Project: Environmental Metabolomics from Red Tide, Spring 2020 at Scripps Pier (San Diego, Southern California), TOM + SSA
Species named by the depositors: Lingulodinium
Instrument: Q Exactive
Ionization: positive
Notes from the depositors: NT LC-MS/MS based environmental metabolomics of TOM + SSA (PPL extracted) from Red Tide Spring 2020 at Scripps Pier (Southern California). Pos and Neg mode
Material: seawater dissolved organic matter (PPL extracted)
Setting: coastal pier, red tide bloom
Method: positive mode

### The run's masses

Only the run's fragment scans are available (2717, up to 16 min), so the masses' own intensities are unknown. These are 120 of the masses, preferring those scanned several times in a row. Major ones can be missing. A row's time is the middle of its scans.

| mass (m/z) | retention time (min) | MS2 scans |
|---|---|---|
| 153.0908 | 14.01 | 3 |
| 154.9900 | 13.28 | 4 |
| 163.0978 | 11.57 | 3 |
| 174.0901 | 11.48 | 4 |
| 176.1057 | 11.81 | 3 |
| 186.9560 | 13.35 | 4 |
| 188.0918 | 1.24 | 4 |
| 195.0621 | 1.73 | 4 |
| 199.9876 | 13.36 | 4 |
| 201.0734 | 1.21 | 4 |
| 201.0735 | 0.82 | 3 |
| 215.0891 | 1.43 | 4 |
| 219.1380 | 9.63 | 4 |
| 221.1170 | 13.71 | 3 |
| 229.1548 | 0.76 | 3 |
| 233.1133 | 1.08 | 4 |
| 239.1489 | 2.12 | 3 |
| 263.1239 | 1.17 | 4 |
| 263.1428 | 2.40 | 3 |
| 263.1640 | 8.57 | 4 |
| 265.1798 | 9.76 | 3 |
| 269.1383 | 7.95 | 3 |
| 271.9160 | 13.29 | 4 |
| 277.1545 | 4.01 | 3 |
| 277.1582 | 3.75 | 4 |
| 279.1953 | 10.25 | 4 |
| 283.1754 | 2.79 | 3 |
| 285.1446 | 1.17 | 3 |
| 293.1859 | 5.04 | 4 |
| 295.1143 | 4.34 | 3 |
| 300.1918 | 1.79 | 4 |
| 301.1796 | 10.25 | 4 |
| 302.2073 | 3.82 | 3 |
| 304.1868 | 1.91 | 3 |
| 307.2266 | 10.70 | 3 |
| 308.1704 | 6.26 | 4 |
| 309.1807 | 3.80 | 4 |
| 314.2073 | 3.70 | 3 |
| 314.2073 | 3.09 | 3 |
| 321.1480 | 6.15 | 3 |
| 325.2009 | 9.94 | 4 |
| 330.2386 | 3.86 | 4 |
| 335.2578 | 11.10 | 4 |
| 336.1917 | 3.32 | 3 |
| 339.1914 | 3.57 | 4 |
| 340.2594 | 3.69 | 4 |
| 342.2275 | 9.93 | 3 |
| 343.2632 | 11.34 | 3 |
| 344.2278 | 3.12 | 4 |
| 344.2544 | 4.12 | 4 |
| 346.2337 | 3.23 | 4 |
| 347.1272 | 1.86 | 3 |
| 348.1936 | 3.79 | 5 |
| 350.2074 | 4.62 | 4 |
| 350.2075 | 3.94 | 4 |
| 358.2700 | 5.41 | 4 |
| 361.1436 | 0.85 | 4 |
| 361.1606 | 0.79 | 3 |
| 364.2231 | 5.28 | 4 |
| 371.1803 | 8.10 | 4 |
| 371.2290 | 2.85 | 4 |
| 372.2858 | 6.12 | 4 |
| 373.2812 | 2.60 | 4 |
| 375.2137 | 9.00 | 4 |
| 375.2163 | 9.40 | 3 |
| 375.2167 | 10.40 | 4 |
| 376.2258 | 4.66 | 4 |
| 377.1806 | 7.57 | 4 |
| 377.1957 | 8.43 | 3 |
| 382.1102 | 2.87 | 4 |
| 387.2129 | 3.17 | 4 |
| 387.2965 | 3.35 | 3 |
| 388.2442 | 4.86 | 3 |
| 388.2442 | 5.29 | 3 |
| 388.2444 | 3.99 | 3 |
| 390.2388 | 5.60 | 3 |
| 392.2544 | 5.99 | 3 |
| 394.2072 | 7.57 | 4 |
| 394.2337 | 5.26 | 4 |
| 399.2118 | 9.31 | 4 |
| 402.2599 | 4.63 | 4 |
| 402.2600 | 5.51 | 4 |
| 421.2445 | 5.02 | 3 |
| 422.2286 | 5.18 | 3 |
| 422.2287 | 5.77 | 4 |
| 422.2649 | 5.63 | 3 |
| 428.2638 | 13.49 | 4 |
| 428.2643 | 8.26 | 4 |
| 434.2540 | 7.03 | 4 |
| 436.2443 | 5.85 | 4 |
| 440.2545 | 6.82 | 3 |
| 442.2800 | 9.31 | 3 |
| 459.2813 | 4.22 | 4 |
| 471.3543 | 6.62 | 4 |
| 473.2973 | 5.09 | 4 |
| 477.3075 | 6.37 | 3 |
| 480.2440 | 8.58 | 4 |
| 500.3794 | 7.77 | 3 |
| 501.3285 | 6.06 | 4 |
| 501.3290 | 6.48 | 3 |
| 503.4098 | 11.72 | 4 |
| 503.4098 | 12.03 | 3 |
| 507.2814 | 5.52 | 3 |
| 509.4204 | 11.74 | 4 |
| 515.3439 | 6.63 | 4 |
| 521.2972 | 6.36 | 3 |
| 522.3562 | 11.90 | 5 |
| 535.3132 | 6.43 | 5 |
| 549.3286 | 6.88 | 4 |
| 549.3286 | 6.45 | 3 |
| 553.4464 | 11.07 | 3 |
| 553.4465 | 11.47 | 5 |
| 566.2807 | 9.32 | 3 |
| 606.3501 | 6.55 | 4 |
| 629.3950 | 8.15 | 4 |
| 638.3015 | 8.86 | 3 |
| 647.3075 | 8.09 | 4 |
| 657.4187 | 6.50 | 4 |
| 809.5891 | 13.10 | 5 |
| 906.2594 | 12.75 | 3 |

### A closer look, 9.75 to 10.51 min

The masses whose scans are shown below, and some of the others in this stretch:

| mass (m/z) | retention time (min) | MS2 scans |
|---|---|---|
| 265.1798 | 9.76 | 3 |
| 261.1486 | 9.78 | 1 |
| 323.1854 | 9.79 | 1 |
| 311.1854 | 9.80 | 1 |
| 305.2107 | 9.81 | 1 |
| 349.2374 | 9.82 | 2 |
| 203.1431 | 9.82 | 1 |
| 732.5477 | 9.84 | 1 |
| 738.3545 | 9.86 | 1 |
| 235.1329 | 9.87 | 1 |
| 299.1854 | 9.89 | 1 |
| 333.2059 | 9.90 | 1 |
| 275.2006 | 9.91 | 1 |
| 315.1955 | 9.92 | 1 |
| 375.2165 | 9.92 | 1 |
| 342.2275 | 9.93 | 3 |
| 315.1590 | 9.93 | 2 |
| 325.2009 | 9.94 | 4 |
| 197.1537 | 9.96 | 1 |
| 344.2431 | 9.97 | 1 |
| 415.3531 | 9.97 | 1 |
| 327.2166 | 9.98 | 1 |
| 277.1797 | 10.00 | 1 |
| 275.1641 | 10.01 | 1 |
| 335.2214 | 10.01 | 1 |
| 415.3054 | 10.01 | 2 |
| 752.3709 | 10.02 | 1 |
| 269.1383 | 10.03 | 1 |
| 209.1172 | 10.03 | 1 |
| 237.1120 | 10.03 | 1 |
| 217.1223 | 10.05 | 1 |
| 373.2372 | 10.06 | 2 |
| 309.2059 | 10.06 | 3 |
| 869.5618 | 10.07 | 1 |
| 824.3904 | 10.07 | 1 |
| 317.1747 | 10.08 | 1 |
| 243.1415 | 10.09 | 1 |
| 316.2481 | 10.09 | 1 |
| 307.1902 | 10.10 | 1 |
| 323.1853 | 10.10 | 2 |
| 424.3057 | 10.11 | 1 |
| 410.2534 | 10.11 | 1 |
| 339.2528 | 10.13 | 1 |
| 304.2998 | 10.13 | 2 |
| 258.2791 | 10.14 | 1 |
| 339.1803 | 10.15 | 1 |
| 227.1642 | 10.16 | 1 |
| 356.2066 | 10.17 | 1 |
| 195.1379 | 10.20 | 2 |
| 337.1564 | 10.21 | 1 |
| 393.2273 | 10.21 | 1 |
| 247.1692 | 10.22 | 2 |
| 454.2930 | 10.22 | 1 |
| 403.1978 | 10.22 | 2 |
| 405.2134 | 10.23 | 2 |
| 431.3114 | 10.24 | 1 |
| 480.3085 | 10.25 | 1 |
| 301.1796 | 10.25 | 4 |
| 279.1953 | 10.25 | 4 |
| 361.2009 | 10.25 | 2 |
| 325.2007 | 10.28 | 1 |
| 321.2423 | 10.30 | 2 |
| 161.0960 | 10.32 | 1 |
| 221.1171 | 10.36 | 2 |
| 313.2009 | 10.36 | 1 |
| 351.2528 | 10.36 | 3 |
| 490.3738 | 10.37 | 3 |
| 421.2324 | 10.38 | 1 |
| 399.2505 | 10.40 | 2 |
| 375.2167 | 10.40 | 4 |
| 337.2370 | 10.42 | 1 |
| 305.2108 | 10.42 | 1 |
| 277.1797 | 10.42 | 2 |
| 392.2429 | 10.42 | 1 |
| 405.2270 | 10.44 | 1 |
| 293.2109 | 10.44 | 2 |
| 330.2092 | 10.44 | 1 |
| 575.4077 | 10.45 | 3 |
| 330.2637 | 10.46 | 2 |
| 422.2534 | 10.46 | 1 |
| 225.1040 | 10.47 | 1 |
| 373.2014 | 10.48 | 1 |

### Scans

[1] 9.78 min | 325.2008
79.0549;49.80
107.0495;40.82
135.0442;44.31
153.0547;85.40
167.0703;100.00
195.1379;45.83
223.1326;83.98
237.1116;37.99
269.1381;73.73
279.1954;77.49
Ion formula C18H29O5+; adduct and structure open. (p = 0.99).
Peak formulas, by exact mass:
- 79.0549 C6H7+
- 107.0495 C7H7O+
- 135.0442 C8H7O2+
- 153.0547 C8H9O3+
- 167.0703 C9H11O3+
- 195.1379 C12H19O2+
- 223.1326 C13H19O3+
- 237.1116 C13H17O4+ (C5H12O lost)
- 269.1381 C14H21O5+ (C4H8 lost)
- 279.1954 C17H27O3+ (CH2O2 lost)

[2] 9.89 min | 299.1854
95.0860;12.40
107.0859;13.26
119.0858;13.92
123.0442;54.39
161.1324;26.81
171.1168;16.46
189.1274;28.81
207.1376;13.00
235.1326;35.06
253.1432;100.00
C16H27O5+; most likely C16H26O5 as [M+H]+. No structure assigned. (p = 0.83).
Peak formulas, by exact mass:
- 95.0860 C7H11+
- 107.0859 C8H11+
- 119.0858 C9H11+
- 123.0442 C7H7O2+
- 161.1324 C12H17+
- 171.1168 C13H15+
- 189.1274 C13H17O+
- 207.1376 C13H19O2+ (C3H8O3 lost)
- 235.1326 C14H19O3+
- 253.1432 C14H21O4+ (C2H6O lost)

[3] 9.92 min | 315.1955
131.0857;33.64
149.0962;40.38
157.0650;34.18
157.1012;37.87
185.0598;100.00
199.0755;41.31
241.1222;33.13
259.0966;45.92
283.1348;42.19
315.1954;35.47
Ion formula C20H27O3+; adduct and structure open. (p = 0.99).
Peak formulas, by exact mass:
- 131.0857 C10H11+
- 149.0962 C10H13O+
- 157.0650 C11H9O+
- 157.1012 C12H13+
- 185.0598 C12H9O2+
- 199.0755 C13H11O2+
- 241.1222 C16H17O2+ (C4H10O lost)
- 315.1954 C20H27O3+ precursor

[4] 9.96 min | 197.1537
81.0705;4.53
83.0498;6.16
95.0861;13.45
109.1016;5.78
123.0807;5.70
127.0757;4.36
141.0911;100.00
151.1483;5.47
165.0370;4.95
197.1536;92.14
Ion formula C12H21O2+; adduct and structure open. (p = 1.00).
Peak formulas, by exact mass:
- 81.0705 C6H9+
- 83.0498 C5H7O+
- 95.0861 C7H11+
- 109.1016 C8H13+ (C4H8O2 lost)
- 123.0807 C8H11O+ (C4H10O lost)
- 127.0757 C7H11O2+ (C5H10 lost)
- 141.0911 C8H13O2+ (C4H8 lost)
- 151.1483 C11H19+ (CH2O2 lost)
- 197.1536 C12H21O2+ precursor

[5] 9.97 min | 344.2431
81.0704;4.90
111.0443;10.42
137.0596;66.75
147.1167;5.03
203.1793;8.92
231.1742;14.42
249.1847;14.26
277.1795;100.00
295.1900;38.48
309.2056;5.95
Ion formula C18H34NO5+; adduct and structure open. (p = 1.00).
Peak formulas, by exact mass:
- 81.0704 C6H9+
- 111.0443 C6H7O2+
- 137.0596 C8H9O2+
- 147.1167 C11H15+
- 203.1793 C15H23+
- 231.1742 C16H23O+
- 249.1847 C16H25O2+
- 277.1795 C17H25O3+
- 295.1900 C17H27O4+
- 309.2056 C18H29O4+ (H2O + NH3 lost)

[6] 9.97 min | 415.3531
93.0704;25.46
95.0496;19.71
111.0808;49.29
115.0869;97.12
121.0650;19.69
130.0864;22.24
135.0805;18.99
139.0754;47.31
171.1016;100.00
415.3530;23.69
Ion formula C23H47N2O4+; adduct and structure open. (p = 0.91).
Peak formulas, by exact mass:
- 93.0704 C7H9+
- 95.0496 C6H7O+
- 111.0808 C7H11O+
- 115.0869 C5H11N2O+
- 121.0650 C8H9O+
- 130.0864 C6H12NO2+
- 135.0805 C9H11O+
- 139.0754 C8H11O2+
- 171.1016 C9H15O3+
- 415.3530 C23H47N2O4+ precursor

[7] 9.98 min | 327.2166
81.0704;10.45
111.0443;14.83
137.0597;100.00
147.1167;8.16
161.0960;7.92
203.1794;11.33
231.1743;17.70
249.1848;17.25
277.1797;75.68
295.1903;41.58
Ion formula C18H31O5+; adduct and structure open. (p = 0.98).
Peak formulas, by exact mass:
- 81.0704 C6H9+
- 111.0443 C6H7O2+
- 137.0597 C8H9O2+
- 147.1167 C11H15+
- 161.0960 C11H13O+
- 203.1794 C15H23+
- 231.1743 C16H23O+
- 249.1848 C16H25O2+ (C2H6O3 lost)
- 277.1797 C17H25O3+
- 295.1903 C17H27O4+ (CH4O lost)

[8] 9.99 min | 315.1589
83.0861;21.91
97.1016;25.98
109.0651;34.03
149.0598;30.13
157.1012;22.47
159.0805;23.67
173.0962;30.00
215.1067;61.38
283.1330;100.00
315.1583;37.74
Ion formula C19H23O4+; adduct and structure open. (p = 0.99).
Peak formulas, by exact mass:
- 83.0861 C6H11+
- 97.1016 C7H13+
- 109.0651 C7H9O+
- 149.0598 C9H9O2+
- 157.1012 C12H13+
- 159.0805 C11H11O+
- 173.0962 C12H13O+
- 215.1067 C14H15O2+
- 283.1330 C18H19O3+ (CH4O lost)
- 315.1583 C19H23O4+ precursor

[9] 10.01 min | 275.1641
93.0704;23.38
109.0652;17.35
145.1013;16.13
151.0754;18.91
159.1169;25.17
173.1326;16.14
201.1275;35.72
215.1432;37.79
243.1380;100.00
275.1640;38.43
Ion formula C17H23O3+; adduct and structure open. (p = 1.00).
Peak formulas, by exact mass:
- 93.0704 C7H9+
- 109.0652 C7H9O+
- 145.1013 C11H13+
- 151.0754 C9H11O2+
- 159.1169 C12H15+
- 173.1326 C13H17+
- 201.1275 C14H17O+ (C3H6O2 lost)
- 215.1432 C15H19O+ (C2H4O2 lost)
- 243.1380 C16H19O2+ (CH4O lost)
- 275.1640 C17H23O3+ precursor

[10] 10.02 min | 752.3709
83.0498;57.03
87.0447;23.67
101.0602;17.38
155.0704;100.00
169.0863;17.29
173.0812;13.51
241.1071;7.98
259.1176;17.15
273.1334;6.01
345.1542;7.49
C34H58NO17+; most likely C34H54O17 as [M+NH4]+. No structure assigned. (p = 0.92).
Peak formulas, by exact mass:
- 83.0498 C5H7O+
- 87.0447 C4H7O2+
- 101.0602 C5H9O2+
- 155.0704 C8H11O3+
- 169.0863 C9H13O3+
- 173.0812 C8H13O4+
- 241.1071 C12H17O5+
- 259.1176 C12H19O6+
- 273.1334 C13H21O6+
- 345.1542 C16H25O8+
Ranked candidates for C34H54O17 [M+NH4]+:
- 0.10 CCOC(=O)CC(C)OC(=O)CC(C)OC(=O)CC(C)OC(=O)CC(C)OC(=O)CC(C)OC(=O)CC(C)OC(=O)CC(C)OC(=O)CC(C)O (in silico)
- 0.90 something else

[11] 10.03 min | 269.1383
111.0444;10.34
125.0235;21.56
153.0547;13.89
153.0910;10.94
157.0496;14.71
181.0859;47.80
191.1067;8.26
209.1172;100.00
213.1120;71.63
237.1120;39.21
Ion formula C14H21O5+; adduct and structure open. (p = 0.99).
Peak formulas, by exact mass:
- 111.0444 C6H7O2+
- 125.0235 C6H5O3+
- 153.0547 C8H9O3+
- 153.0910 C9H13O2+
- 157.0496 C7H9O4+
- 181.0859 C10H13O3+ (C4H8O2 lost)
- 191.1067 C12H15O2+ (C2H6O3 lost)
- 209.1172 C12H17O3+ (C2H4O2 lost)
- 213.1120 C11H17O4+ (C3H4O lost)
- 237.1120 C13H17O4+ (CH4O lost)

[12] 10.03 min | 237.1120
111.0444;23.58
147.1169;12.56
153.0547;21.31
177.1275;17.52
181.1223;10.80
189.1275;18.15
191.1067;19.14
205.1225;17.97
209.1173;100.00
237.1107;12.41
Ion formula C13H17O4+; adduct and structure open. (p = 0.99).
Peak formulas, by exact mass:
- 111.0444 C6H7O2+
- 147.1169 C11H15+ (C2H2O4 lost)
- 153.0547 C8H9O3+ (C5H8O lost)
- 181.1223 C11H17O2+ (C2O2 lost)
- 191.1067 C12H15O2+ (CH2O2 lost)
- 209.1173 C12H17O3+ (CO lost)
- 237.1107 C13H17O4+ precursor

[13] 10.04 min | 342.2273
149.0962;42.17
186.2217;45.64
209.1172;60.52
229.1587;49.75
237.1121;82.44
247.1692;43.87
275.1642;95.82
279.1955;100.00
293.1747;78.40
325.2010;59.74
Ion formula C18H32NO5+; adduct and structure open. (p = 1.00).
Peak formulas, by exact mass:
- 149.0962 C10H13O+
- 186.2217 C12H28N+
- 209.1172 C12H17O3+
- 229.1587 C16H21O+
- 247.1692 C16H23O2+
- 275.1642 C17H23O3+
- 279.1955 C17H27O3+ (CH5NO2 lost)
- 293.1747 C17H25O4+
- 325.2010 C18H29O5+ (NH3 lost)

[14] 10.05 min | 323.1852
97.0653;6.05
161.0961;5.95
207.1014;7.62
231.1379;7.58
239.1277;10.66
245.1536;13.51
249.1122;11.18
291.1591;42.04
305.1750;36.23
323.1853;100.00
Ion formula C18H27O5+; adduct and structure open. (p = 1.00).
Peak formulas, by exact mass:
- 97.0653 C6H9O+
- 161.0961 C11H13O+
- 207.1014 C12H15O3+
- 231.1379 C15H19O2+ (C3H8O3 lost)
- 239.1277 C13H19O4+ (C5H8O lost)
- 245.1536 C16H21O2+ (C2H6O3 lost)
- 249.1122 C14H17O4+ (C4H10O lost)
- 291.1591 C17H23O4+ (CH4O lost)
- 305.1750 C18H25O4+ (H2O lost)
- 323.1853 C18H27O5+ precursor

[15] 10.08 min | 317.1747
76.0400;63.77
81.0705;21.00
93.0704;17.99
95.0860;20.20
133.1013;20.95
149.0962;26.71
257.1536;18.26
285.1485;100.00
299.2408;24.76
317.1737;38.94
Ion formula C19H25O4+; adduct and structure open. (p = 0.99).
Peak formulas, by exact mass:
- 81.0705 C6H9+
- 93.0704 C7H9+
- 95.0860 C7H11+
- 133.1013 C10H13+
- 149.0962 C10H13O+
- 257.1536 C17H21O2+ (C2H4O2 lost)
- 285.1485 C18H21O3+ (CH4O lost)
- 317.1737 C19H25O4+ precursor

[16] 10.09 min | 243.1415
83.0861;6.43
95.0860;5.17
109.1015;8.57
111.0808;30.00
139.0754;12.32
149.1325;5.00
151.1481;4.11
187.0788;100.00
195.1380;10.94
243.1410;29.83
C13H23O2S+; most likely C13H22O2S as [M+H]+. No structure assigned. (p = 0.73).
Peak formulas, by exact mass:
- 83.0861 C6H11+
- 95.0860 C7H11+
- 109.1015 C8H13+
- 111.0808 C7H11O+
- 139.0754 C8H11O2+
- 149.1325 C11H17+ (C2H6O2S lost)
- 151.1481 C11H19+ (C2H4O2S lost)
- 187.0788 C9H15O2S+ (C4H8 lost)
- 195.1380 C12H19O2+ (CH4S lost)
- 243.1410 C13H23O2S+ precursor

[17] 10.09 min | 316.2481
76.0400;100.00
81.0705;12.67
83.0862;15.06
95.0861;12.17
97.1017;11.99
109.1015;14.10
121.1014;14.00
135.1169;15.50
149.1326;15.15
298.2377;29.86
Ion formula C17H34NO4+; adduct and structure open. (p = 1.00). Likely class: Carboxylic acids and derivatives.
Peak formulas, by exact mass:
- 76.0400 C2H6NO2+
- 81.0705 C6H9+
- 83.0862 C6H11+
- 95.0861 C7H11+
- 97.1017 C7H13+
- 109.1015 C8H13+
- 121.1014 C9H13+
- 135.1169 C10H15+
- 149.1326 C11H17+
- 298.2377 C17H32NO3+ (H2O lost)

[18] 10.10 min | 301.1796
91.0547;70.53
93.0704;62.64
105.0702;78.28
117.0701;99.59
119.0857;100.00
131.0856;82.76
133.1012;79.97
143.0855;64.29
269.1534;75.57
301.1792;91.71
Ion formula C19H25O3+; adduct and structure open. (p = 1.00).
Peak formulas, by exact mass:
- 91.0547 C7H7+
- 93.0704 C7H9+
- 105.0702 C8H9+
- 117.0701 C9H9+
- 119.0857 C9H11+
- 131.0856 C10H11+
- 133.1012 C10H13+
- 143.0855 C11H11+
- 269.1534 C18H21O2+ (CH4O lost)
- 301.1792 C19H25O3+ precursor

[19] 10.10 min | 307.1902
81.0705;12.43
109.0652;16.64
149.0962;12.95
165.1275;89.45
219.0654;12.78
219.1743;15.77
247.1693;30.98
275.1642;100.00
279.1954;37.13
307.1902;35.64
Ion formula C18H27O4+; adduct and structure open. (p = 0.99).
Peak formulas, by exact mass:
- 81.0705 C6H9+
- 109.0652 C7H9O+
- 149.0962 C10H13O+
- 165.1275 C11H17O+
- 219.1743 C15H23O+ (C3H4O3 lost)
- 247.1693 C16H23O2+ (C2H4O2 lost)
- 275.1642 C17H23O3+ (CH4O lost)
- 279.1954 C17H27O3+ (CO lost)
- 307.1902 C18H27O4+ precursor

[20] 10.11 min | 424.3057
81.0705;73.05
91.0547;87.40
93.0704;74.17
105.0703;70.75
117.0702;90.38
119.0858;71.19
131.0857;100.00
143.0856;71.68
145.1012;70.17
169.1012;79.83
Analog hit: cholic acid | CC(CCC(=O)O)C1CCC2C3C(O)CC4CC(O)CCC4(C)C3CC(O)C12C | [M+NH4]+ | delta -2.0157 | -H2. Formula C24H38O5, [M+NH4]+. The formula is firmer than the structure.
Peak formulas, by exact mass:
- 81.0705 C6H9+
- 91.0547 C7H7+
- 93.0704 C7H9+
- 105.0703 C8H9+
- 117.0702 C9H9+
- 119.0858 C9H11+
- 131.0857 C10H11+
- 143.0856 C11H11+
- 145.1012 C11H13+
- 169.1012 C13H13+

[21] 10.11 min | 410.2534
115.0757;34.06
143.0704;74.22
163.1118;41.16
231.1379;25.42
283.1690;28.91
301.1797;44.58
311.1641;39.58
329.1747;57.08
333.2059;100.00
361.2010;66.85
C22H36NO6+; most likely C22H32O6 as [M+NH4]+. No structure assigned. (p = 0.98).
Peak formulas, by exact mass:
- 115.0757 C6H11O2+
- 143.0704 C7H11O3+
- 163.1118 C11H15O+
- 231.1379 C15H19O2+
- 283.1690 C19H23O2+
- 301.1797 C19H25O3+
- 311.1641 C20H23O3+
- 329.1747 C20H25O4+
- 333.2059 C20H29O4+ (C2H7NO2 lost)
- 361.2010 C21H29O5+

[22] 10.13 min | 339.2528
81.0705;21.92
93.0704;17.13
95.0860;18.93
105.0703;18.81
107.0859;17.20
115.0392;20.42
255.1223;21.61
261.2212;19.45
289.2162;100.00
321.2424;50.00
Ion formula C20H35O4+; adduct and structure open. (p = 1.00).
Peak formulas, by exact mass:
- 81.0705 C6H9+
- 93.0704 C7H9+
- 95.0860 C7H11+
- 105.0703 C8H9+
- 107.0859 C8H11+
- 115.0392 C5H7O3+
- 261.2212 C18H29O+ (C2H6O3 lost)
- 289.2162 C19H29O2+
- 321.2424 C20H33O3+ (H2O lost)

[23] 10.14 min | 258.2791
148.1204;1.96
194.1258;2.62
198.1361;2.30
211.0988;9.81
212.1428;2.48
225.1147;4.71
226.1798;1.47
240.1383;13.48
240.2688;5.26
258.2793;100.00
Tentative composition C16H36NO+.

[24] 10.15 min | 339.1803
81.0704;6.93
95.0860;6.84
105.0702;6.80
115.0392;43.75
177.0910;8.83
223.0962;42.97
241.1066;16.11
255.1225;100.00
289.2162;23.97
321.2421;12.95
C18H27O6+; most likely C18H26O6 as [M+H]+. No structure assigned. (p = 0.84).
Peak formulas, by exact mass:
- 81.0704 C6H9+
- 95.0860 C7H11+
- 105.0702 C8H9+
- 115.0392 C5H7O3+
- 177.0910 C11H13O2+
- 223.0962 C12H15O4+
- 241.1066 C12H17O5+ (C6H10O lost)
- 255.1225 C13H19O5+ (C5H8O lost)

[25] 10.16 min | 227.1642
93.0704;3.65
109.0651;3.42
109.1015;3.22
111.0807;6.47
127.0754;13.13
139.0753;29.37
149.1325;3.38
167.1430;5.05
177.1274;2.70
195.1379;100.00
C13H23O3+; most likely C13H22O3 as [M+H]+. No structure assigned. (p = 0.97).
Peak formulas, by exact mass:
- 111.0807 C7H11O+
- 127.0754 C7H11O2+
- 139.0753 C8H11O2+ (C5H12O lost)
- 167.1430 C11H19O+ (C2H4O2 lost)
- 195.1379 C12H19O2+ (CH4O lost)
Ranked candidates for C13H22O3 [M+H]+:
- 0.40 Methyl dihydrojasmonate, CCCCCC1C(=O)CCC1CC(=O)OC
- 0.05 methyl 2-hexyl-3-oxocyclopentane-1-carboxylate, CCCCCCC1C(=O)CCC1C(=O)OC
- 0.55 something else

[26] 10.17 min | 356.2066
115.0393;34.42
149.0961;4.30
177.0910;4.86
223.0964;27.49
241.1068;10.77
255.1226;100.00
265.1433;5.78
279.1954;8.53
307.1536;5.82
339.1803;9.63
Appears at about the same time as scan 24, and together they fit one molecule, C18H26O6, as [M+H]+ there and [M+NH4]+ here. That would make the ion C18H30NO6+.
Peak formulas, by exact mass:
- 115.0393 C5H7O3+
- 149.0961 C10H13O+
- 177.0910 C11H13O2+
- 223.0964 C12H15O4+
- 241.1068 C12H17O5+
- 255.1226 C13H19O5+
- 265.1433 C15H21O4+ (C3H9NO2 lost)
- 279.1954 C17H27O3+ (CH3NO3 lost)
- 307.1536 C17H23O5+
- 339.1803 C18H27O6+ (NH3 lost)

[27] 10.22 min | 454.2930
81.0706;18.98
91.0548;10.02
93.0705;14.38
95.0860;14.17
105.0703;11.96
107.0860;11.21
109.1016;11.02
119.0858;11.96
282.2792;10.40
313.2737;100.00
LPE 16:0, C21H44NO7P, [M+H]+; lysophosphatidylethanolamine by its class-specific fragments.
Peak formulas, by exact mass:
- 81.0706 C6H9+
- 91.0548 C7H7+
- 93.0705 C7H9+
- 95.0860 C7H11+
- 105.0703 C8H9+
- 107.0860 C8H11+
- 109.1016 C8H13+
- 119.0858 C9H11+
- 282.2792 C18H36NO+
- 313.2737 C19H37O3+

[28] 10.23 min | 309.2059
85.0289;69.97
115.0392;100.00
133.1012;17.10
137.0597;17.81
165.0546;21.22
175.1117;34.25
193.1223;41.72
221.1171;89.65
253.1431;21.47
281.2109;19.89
C18H29O4+; most likely C18H28O4 as [M+H]+. No structure assigned. (p = 0.87).
Peak formulas, by exact mass:
- 85.0289 C4H5O2+
- 115.0392 C5H7O3+
- 133.1012 C10H13+
- 137.0597 C8H9O2+
- 165.0546 C9H9O3+
- 175.1117 C12H15O+
- 193.1223 C12H17O2+
- 221.1171 C13H17O3+ (C5H12O lost)
- 253.1431 C14H21O4+ (C4H8 lost)
- 281.2109 C17H29O3+ (CO lost)

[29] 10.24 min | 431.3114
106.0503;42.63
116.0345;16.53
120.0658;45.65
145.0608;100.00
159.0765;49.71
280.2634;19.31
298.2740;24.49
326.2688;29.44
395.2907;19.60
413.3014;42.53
C22H43N2O6+; most likely C22H42N2O6 as [M+H]+. No structure assigned. (p = 0.97). Likely class: Carboxylic acids and derivatives.
Peak formulas, by exact mass:
- 106.0503 C3H8NO3+
- 116.0345 C4H6NO3+
- 145.0608 C5H9N2O3+
- 159.0765 C6H11N2O3+
- 280.2634 C18H34NO+
- 298.2740 C18H36NO2+
- 326.2688 C19H36NO3+
- 395.2907 C22H39N2O4+ (2 H2O lost)
- 413.3014 C22H41N2O5+ (H2O lost)

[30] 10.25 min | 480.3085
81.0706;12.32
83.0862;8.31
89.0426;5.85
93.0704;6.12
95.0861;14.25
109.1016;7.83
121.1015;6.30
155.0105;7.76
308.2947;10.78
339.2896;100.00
LPE 18:1, C23H46NO7P, [M+H]+; lysophosphatidylethanolamine by its class-specific fragments.
Peak formulas, by exact mass:
- 81.0706 C6H9+
- 83.0862 C6H11+
- 93.0704 C7H9+
- 95.0861 C7H11+
- 109.1016 C8H13+
- 121.1015 C9H13+
- 155.0105 C3H8O5P+
- 308.2947 C20H38NO+
- 339.2896 C21H39O3+

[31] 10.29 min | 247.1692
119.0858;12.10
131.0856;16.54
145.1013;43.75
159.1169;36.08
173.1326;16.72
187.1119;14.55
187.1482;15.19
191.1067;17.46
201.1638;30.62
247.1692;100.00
Ion formula C16H23O2+; adduct and structure open. (p = 1.00).
Peak formulas, by exact mass:
- 119.0858 C9H11+
- 131.0856 C10H11+
- 145.1013 C11H13+
- 159.1169 C12H15+ (C4H8O2 lost)
- 173.1326 C13H17+ (C3H6O2 lost)
- 187.1119 C13H15O+ (C3H8O lost)
- 187.1482 C14H19+ (C2H4O2 lost)
- 191.1067 C12H15O2+ (C4H8 lost)
- 201.1638 C15H21+ (CH2O2 lost)
- 247.1692 C16H23O2+ precursor

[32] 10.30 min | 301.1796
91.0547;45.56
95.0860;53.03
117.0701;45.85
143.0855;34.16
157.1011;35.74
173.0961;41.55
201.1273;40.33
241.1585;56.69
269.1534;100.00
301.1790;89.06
Ion formula C19H25O3+; adduct and structure open. (p = 1.00).
Peak formulas, by exact mass:
- 91.0547 C7H7+
- 95.0860 C7H11+
- 117.0701 C9H9+
- 143.0855 C11H11+
- 157.1011 C12H13+
- 173.0961 C12H13O+
- 201.1273 C14H17O+
- 241.1585 C17H21O+ (C2H4O2 lost)
- 269.1534 C18H21O2+ (CH4O lost)
- 301.1790 C19H25O3+ precursor

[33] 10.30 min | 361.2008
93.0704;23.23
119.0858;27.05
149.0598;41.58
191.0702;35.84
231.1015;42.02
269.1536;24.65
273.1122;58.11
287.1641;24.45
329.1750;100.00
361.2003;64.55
Ion formula C21H29O5+; adduct and structure open. (p = 1.00).
Peak formulas, by exact mass:
- 93.0704 C7H9+
- 119.0858 C9H11+
- 149.0598 C9H9O2+
- 191.0702 C11H11O3+
- 231.1015 C14H15O3+
- 269.1536 C18H21O2+ (C3H8O3 lost)
- 273.1122 C16H17O4+ (C5H12O lost)
- 287.1641 C18H23O3+ (C3H6O2 lost)
- 329.1750 C20H25O4+ (CH4O lost)
- 361.2003 C21H29O5+ precursor

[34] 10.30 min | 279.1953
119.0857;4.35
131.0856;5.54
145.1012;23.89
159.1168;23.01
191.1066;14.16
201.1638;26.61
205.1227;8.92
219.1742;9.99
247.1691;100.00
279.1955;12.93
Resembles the [M+H]+ spectrum of Methyl jasmonate (CCC=CCC1C(=O)CCC1CC(=O)OC, m/z 225.1485); the precursor differs by +C4H6. Formula C17H26O3, [M+H]+. The link is tentative.
Peak formulas, by exact mass:
- 119.0857 C9H11+
- 131.0856 C10H11+
- 145.1012 C11H13+
- 159.1168 C12H15+
- 191.1066 C12H15O2+ (C5H12O lost)
- 201.1638 C15H21+ (C2H6O3 lost)
- 205.1227 C13H17O2+ (C4H10O lost)
- 219.1742 C15H23O+ (C2H4O2 lost)
- 247.1691 C16H23O2+ (CH4O lost)
- 279.1955 C17H27O3+ precursor

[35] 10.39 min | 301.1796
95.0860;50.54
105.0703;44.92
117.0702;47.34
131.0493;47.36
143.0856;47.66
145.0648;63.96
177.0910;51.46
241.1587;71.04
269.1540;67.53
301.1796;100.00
Ion formula C19H25O3+; adduct and structure open. (p = 1.00).
Peak formulas, by exact mass:
- 95.0860 C7H11+
- 105.0703 C8H9+
- 117.0702 C9H9+
- 131.0493 C9H7O+
- 143.0856 C11H11+
- 145.0648 C10H9O+
- 177.0910 C11H13O2+
- 241.1587 C17H21O+ (C2H4O2 lost)
- 269.1540 C18H21O2+ (CH4O lost)
- 301.1796 C19H25O3+ precursor

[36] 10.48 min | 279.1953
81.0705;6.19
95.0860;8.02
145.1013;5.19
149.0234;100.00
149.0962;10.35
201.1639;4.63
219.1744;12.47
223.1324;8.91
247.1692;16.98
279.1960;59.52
Ion formula C17H27O3+; adduct and structure open.

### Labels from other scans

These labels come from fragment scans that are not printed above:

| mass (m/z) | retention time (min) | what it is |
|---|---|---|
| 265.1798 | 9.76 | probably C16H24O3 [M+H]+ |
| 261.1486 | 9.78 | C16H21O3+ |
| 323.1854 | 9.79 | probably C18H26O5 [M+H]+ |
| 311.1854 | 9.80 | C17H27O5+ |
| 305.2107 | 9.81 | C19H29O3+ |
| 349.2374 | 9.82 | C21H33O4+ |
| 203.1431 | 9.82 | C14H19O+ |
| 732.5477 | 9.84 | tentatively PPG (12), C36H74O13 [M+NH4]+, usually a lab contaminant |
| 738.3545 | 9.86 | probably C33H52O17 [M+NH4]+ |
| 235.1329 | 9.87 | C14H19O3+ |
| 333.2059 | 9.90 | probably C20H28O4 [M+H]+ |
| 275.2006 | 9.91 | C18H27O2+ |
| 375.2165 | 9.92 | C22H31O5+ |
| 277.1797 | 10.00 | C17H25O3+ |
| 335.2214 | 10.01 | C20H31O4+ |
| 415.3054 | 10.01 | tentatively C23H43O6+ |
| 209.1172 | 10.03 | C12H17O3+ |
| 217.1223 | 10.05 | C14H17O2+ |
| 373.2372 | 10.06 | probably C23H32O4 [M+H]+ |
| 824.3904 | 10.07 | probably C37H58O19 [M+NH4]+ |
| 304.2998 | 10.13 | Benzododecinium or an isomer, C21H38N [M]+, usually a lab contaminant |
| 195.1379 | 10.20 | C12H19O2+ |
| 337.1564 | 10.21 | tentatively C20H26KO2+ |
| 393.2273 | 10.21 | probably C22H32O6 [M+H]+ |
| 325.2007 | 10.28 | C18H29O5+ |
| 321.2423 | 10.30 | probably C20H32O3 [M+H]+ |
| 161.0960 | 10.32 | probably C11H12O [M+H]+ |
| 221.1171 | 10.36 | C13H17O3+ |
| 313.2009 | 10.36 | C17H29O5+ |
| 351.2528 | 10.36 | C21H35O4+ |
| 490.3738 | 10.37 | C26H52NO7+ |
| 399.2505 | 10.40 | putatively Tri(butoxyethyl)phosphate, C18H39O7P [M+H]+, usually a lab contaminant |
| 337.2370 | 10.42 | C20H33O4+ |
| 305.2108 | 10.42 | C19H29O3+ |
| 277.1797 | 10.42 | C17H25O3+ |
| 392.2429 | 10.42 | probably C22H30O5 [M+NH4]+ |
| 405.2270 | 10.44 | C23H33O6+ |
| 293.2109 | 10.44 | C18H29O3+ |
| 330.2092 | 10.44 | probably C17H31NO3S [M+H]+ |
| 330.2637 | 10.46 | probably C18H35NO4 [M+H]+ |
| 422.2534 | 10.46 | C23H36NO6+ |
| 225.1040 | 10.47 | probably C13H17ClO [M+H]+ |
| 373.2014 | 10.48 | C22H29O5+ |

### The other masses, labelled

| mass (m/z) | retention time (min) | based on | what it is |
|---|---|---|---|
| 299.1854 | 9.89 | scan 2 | probably C16H26O5 [M+H]+ |
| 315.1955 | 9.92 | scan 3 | C20H27O3+ |
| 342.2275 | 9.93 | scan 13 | C18H32NO5+ |
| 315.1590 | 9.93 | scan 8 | C19H23O4+ |
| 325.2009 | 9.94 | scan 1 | C18H29O5+ |
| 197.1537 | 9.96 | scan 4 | C12H21O2+ |
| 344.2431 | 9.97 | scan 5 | C18H34NO5+ |
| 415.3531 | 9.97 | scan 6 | C23H47N2O4+ |
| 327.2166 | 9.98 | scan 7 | C18H31O5+ |
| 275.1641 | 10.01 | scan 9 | C17H23O3+ |
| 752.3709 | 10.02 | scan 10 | probably C34H54O17 [M+NH4]+ |
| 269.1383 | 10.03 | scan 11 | C14H21O5+ |
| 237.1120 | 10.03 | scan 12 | C13H17O4+ |
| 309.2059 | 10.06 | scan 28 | probably C18H28O4 [M+H]+ |
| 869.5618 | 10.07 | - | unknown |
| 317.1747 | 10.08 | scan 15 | C19H25O4+ |
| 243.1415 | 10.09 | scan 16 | probably C13H22O2S [M+H]+ |
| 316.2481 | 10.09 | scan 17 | C17H34NO4+ |
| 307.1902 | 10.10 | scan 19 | C18H27O4+ |
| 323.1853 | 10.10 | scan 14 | C18H27O5+ |
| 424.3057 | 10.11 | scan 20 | probably C24H38O5 [M+NH4]+ |
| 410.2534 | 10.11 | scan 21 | probably C22H32O6 [M+NH4]+ |
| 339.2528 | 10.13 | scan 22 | C20H35O4+ |
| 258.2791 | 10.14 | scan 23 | tentatively C16H36NO+ |
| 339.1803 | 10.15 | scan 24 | probably C18H26O6 [M+H]+ |
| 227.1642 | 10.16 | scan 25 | probably C13H22O3 [M+H]+ |
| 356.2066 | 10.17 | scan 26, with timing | probably [M+NH4]+ of the molecule that gives 339.1803 (C18H26O6) |
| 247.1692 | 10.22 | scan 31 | C16H23O2+ |
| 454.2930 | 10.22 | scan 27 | LPE 16:0, C21H44NO7P [M+H]+ |
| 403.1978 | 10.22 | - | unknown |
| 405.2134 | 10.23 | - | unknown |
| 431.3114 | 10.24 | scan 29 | probably C22H42N2O6 [M+H]+ |
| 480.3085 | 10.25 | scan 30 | LPE 18:1, C23H46NO7P [M+H]+ |
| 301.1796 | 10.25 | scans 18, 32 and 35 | C19H25O3+ |
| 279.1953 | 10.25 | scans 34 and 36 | probably C17H26O3 [M+H]+ |
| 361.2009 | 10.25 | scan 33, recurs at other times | C21H29O5+ (perhaps background, or a peak's tail) |
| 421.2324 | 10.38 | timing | probably [M+Na]+ of the molecule that gives 399.2505 (putatively Tri(butoxyethyl)phosphate), usually a lab contaminant |
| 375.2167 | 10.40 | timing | probably [M+H]+ of the molecule that gives 392.2429 (C22H30O5) |
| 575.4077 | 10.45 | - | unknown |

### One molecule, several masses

- At 10.15 min, 2 masses probably come from one molecule, C18H26O6: 339.1803 [M+H]+ and 356.2066 [M+NH4]+.
- At 10.40 min, 2 masses probably come from one molecule, putatively Tri(butoxyethyl)phosphate (C18H39O7P), usually a lab contaminant: 399.2505 [M+H]+ and 421.2324 [M+Na]+.
- At 10.42 min, 2 masses probably come from one molecule, C22H30O5: 392.2429 [M+NH4]+ and 375.2167 [M+H]+.